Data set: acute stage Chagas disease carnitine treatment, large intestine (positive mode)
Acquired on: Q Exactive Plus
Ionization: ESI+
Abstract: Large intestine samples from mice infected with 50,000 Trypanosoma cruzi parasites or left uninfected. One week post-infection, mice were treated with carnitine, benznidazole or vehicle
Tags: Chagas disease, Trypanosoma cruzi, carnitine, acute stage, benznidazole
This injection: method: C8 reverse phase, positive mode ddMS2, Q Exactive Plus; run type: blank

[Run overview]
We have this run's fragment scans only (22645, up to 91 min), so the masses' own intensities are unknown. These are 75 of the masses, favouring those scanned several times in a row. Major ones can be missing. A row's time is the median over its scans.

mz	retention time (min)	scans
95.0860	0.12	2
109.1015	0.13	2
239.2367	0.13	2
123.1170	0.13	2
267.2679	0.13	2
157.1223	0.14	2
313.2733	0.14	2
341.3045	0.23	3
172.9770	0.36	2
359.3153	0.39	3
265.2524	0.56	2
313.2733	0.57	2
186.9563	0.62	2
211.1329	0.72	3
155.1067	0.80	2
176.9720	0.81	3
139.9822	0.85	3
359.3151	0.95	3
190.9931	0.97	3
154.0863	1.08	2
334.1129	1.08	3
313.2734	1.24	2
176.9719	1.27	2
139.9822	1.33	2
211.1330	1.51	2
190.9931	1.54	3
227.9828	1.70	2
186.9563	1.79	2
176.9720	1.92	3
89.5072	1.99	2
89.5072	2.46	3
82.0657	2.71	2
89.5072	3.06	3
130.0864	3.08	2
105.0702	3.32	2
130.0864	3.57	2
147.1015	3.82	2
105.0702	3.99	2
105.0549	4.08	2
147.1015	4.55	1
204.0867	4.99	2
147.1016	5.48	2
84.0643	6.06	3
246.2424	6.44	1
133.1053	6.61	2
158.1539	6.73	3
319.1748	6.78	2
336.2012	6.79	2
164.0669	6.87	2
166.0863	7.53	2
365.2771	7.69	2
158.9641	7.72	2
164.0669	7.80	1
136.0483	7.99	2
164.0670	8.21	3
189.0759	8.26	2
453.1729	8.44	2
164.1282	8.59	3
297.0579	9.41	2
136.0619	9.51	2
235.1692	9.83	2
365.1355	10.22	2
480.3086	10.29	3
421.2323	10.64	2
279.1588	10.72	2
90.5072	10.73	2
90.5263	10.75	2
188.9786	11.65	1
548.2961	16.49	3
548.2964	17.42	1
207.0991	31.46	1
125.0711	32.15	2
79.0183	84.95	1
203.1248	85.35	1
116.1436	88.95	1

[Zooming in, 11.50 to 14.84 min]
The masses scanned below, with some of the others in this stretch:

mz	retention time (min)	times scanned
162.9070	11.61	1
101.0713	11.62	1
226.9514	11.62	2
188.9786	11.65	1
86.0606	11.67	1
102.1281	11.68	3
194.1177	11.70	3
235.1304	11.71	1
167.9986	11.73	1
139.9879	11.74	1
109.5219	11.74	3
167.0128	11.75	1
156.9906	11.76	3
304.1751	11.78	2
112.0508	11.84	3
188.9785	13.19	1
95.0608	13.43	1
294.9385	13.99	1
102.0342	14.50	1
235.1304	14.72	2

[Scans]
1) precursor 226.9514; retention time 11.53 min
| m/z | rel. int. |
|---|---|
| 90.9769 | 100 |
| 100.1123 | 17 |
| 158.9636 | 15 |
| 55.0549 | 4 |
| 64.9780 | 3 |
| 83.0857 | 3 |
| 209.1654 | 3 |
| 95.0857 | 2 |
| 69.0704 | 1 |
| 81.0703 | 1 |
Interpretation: Reads as salt cluster ion.

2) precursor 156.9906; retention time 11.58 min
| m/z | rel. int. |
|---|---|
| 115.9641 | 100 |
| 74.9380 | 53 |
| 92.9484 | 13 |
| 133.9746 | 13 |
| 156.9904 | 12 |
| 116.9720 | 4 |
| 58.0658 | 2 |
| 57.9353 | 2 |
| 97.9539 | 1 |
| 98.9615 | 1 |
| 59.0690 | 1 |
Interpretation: Reads as inorganic or metal-containing ion.

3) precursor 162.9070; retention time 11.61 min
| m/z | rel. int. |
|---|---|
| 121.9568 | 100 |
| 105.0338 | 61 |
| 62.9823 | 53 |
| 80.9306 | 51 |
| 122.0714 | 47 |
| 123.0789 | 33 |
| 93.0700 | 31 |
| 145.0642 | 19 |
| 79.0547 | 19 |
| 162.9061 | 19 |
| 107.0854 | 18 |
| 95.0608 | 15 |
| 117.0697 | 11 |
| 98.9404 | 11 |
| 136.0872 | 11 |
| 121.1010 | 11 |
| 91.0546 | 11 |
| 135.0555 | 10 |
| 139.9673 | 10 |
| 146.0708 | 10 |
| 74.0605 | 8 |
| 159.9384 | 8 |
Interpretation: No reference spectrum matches. No confident formula.

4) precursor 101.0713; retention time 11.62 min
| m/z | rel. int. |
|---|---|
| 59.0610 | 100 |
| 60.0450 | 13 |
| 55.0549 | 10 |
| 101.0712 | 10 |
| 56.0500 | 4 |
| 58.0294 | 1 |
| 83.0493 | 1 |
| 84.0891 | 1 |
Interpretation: Likely formula C4H8N2O ([M+H]+, ion C4H9N2O+). Likely class: Carboxylic acids and derivatives.
Peak formulas, by exact mass:
59.0610 = C2H7N2+
60.0450 = C2H6NO+
101.0712 = precursor
Structure candidates for C4H8N2O [M+H]+, most likely first:
N-(1-aminoethylidene)acetamide, CC(=O)N=C(C)N, p=10%
N-(methyliminomethyl)acetamide, CN=CNC(C)=O, p=5%
something else, p=85%

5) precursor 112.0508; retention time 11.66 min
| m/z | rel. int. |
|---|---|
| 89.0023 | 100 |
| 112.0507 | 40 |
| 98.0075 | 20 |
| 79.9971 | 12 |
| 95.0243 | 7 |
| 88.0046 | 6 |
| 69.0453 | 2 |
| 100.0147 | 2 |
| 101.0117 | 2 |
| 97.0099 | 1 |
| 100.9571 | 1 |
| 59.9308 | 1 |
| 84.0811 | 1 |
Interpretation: Ion formula probably C4H6N3O+. Much of the strong signal is not assigned to this ion.

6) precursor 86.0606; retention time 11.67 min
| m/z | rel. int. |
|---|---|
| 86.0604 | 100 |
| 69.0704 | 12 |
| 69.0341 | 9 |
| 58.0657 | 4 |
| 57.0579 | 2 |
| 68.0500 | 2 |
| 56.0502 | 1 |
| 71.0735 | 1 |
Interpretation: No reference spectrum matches. No confident formula. Precursor loses NH3 to 69.0341, H2O to 68.0500, CO to 58.0657.

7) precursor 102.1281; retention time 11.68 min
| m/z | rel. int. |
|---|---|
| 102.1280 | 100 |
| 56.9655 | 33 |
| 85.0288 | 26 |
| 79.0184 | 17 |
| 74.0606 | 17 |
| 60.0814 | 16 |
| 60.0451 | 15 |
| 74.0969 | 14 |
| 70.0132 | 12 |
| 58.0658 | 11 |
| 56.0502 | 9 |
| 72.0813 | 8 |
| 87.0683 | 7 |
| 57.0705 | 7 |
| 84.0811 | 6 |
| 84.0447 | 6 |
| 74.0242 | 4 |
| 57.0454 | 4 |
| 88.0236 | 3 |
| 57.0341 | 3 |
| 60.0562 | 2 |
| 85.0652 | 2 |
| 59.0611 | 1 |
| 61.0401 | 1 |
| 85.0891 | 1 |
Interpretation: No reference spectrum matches. No confident formula. Precursor loses C2H4 to 74.0969, C3H6 to 60.0814, C2H7N to 57.0705. Fragments with one fitting formula: 72.0813 C4H10N+.

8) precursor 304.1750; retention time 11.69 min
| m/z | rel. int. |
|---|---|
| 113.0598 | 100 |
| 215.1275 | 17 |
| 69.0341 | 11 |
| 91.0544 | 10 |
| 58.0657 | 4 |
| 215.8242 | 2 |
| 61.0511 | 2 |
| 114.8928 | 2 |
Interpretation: Likely C=C(C)C(=O)OCCOCCOCCOC(=O)C(=C)C (C14H22O6, [M+NH4]+).
Peak formulas, by exact mass:
69.0341 = C4H5O+
91.0544 = C7H7+
113.0598 = C6H9O2+
215.1275 = C11H19O4+
Structure candidates for C14H22O6 [M+NH4]+, most likely first:
C=C(C)C(=O)OCCOCCOCCOC(=O)C(=C)C, p=74%
something else, p=26%

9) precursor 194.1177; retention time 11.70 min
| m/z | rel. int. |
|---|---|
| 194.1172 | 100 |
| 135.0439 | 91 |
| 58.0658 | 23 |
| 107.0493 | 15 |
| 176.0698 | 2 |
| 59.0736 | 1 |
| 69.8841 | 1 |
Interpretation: [M]+ of C11H16NO2; best candidate, uncertain: (4-carboxyphenyl)methyl-trimethylazanium, C[N+](C)(C)Cc1ccc(C(=O)O)cc1.
Peak formulas, by exact mass:
58.0658 = C3H8N+
107.0493 = C7H7O+
135.0439 = C8H7O2+
194.1172 = precursor
Structure candidates for C11H16NO2 [M]+, most likely first:
(4-carboxyphenyl)methyl-trimethylazanium, C[N+](C)(C)Cc1ccc(C(=O)O)cc1, p=58%
(3-carboxyphenyl)methyl-trimethylazanium, C[N+](C)(C)Cc1cccc(C(=O)O)c1, p=6%
something else, p=36%

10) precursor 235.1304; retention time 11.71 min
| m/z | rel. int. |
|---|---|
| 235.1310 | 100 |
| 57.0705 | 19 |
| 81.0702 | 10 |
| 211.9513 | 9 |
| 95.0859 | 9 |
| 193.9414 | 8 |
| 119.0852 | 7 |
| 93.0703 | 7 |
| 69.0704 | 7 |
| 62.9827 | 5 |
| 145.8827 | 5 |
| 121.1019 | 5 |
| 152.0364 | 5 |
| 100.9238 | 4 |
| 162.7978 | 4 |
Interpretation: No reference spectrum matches. No confident formula. Fragments with one fitting formula: 95.0859 C7H11+, 93.0703 C7H9+, 81.0702 C6H9+.

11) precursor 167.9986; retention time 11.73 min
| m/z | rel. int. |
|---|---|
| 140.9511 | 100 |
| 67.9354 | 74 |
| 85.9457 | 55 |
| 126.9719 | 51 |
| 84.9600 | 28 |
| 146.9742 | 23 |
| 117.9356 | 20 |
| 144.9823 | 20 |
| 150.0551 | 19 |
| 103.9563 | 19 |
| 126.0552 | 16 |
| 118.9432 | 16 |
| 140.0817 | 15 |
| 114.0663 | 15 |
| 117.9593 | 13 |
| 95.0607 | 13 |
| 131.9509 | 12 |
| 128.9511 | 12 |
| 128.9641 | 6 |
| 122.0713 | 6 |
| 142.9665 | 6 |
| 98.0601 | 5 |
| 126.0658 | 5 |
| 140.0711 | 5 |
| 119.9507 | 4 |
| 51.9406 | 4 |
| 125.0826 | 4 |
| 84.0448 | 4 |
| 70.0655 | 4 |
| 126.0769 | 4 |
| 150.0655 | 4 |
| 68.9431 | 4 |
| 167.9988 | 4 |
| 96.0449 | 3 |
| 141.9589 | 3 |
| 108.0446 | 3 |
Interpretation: Reads as inorganic or metal-containing ion.

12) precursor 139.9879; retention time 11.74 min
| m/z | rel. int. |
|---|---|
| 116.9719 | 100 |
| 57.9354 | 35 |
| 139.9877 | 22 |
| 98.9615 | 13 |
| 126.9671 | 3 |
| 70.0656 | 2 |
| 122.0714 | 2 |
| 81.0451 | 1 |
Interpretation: Reads as inorganic or metal-containing ion.

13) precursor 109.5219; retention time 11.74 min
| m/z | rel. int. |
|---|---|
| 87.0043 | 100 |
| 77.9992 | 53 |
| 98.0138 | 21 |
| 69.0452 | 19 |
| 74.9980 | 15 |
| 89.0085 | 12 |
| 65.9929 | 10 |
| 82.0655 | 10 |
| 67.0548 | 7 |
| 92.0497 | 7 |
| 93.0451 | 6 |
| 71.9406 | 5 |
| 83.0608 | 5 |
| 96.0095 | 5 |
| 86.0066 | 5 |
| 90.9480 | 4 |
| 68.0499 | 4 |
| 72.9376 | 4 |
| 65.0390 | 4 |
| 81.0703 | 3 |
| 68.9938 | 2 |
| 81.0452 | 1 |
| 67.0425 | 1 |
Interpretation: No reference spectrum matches. No confident formula.

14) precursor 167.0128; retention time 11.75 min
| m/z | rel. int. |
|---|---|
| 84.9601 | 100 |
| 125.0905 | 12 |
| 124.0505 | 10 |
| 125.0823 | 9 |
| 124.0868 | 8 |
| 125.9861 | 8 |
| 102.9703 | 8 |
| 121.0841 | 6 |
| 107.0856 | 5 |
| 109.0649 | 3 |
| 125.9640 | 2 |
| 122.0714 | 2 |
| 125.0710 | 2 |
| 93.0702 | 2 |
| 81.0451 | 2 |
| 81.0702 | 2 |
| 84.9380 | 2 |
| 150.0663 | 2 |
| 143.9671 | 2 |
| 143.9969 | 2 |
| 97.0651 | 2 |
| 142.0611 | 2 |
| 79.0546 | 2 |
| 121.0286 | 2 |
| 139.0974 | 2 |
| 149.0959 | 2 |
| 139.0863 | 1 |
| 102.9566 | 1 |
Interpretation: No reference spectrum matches. No confident formula.

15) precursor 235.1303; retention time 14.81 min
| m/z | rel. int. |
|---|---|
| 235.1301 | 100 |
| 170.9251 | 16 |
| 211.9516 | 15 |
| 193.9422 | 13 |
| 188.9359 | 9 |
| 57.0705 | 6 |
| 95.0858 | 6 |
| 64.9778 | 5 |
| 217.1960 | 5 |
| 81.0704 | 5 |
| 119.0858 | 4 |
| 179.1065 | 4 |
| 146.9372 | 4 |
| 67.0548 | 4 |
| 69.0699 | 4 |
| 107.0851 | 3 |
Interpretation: Ion formula probably C12H20NaO3+. This spectrum alone may not be enough to confirm it.

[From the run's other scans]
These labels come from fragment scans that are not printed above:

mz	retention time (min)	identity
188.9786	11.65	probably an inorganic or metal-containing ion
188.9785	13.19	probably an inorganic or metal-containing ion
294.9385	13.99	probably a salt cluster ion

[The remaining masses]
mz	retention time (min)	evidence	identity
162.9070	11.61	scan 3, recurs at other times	unknown (perhaps background, or a peak's tail)
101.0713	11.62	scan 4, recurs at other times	probably C4H8N2O [M+H]+ (perhaps background, or a peak's tail)
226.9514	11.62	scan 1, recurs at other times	probably a salt cluster ion (perhaps background, or a peak's tail)
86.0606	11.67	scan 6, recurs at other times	unknown (perhaps background, or a peak's tail)
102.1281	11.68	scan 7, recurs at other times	unknown (perhaps background, or a peak's tail)
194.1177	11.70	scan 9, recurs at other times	tentatively (4-carboxyphenyl)methyl-trimethylazanium, C11H16NO2 [M]+, usually a lab contaminant (perhaps background, or a peak's tail)
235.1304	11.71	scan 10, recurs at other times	unknown (perhaps background, or a peak's tail)
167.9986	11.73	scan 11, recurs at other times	probably an inorganic or metal-containing ion (perhaps background, or a peak's tail)
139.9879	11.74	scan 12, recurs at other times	probably an inorganic or metal-containing ion (perhaps background, or a peak's tail)
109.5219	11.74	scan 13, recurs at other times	unknown (perhaps background, or a peak's tail)
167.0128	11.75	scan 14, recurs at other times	unknown (perhaps background, or a peak's tail)
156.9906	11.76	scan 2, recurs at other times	probably an inorganic or metal-containing ion (perhaps background, or a peak's tail)
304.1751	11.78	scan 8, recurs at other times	likely C=C(C)C(=O)OCCOCCOCCOC(=O)C(=C)C, C14H22O6 [M+NH4]+, usually a lab contaminant (perhaps background, or a peak's tail)
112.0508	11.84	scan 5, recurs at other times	tentatively C4H6N3O+ (the spectrum may be mixed) (perhaps background, or a peak's tail)
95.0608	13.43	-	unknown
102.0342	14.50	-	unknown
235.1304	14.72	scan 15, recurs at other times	tentatively C12H20NaO3+ (perhaps background, or a peak's tail)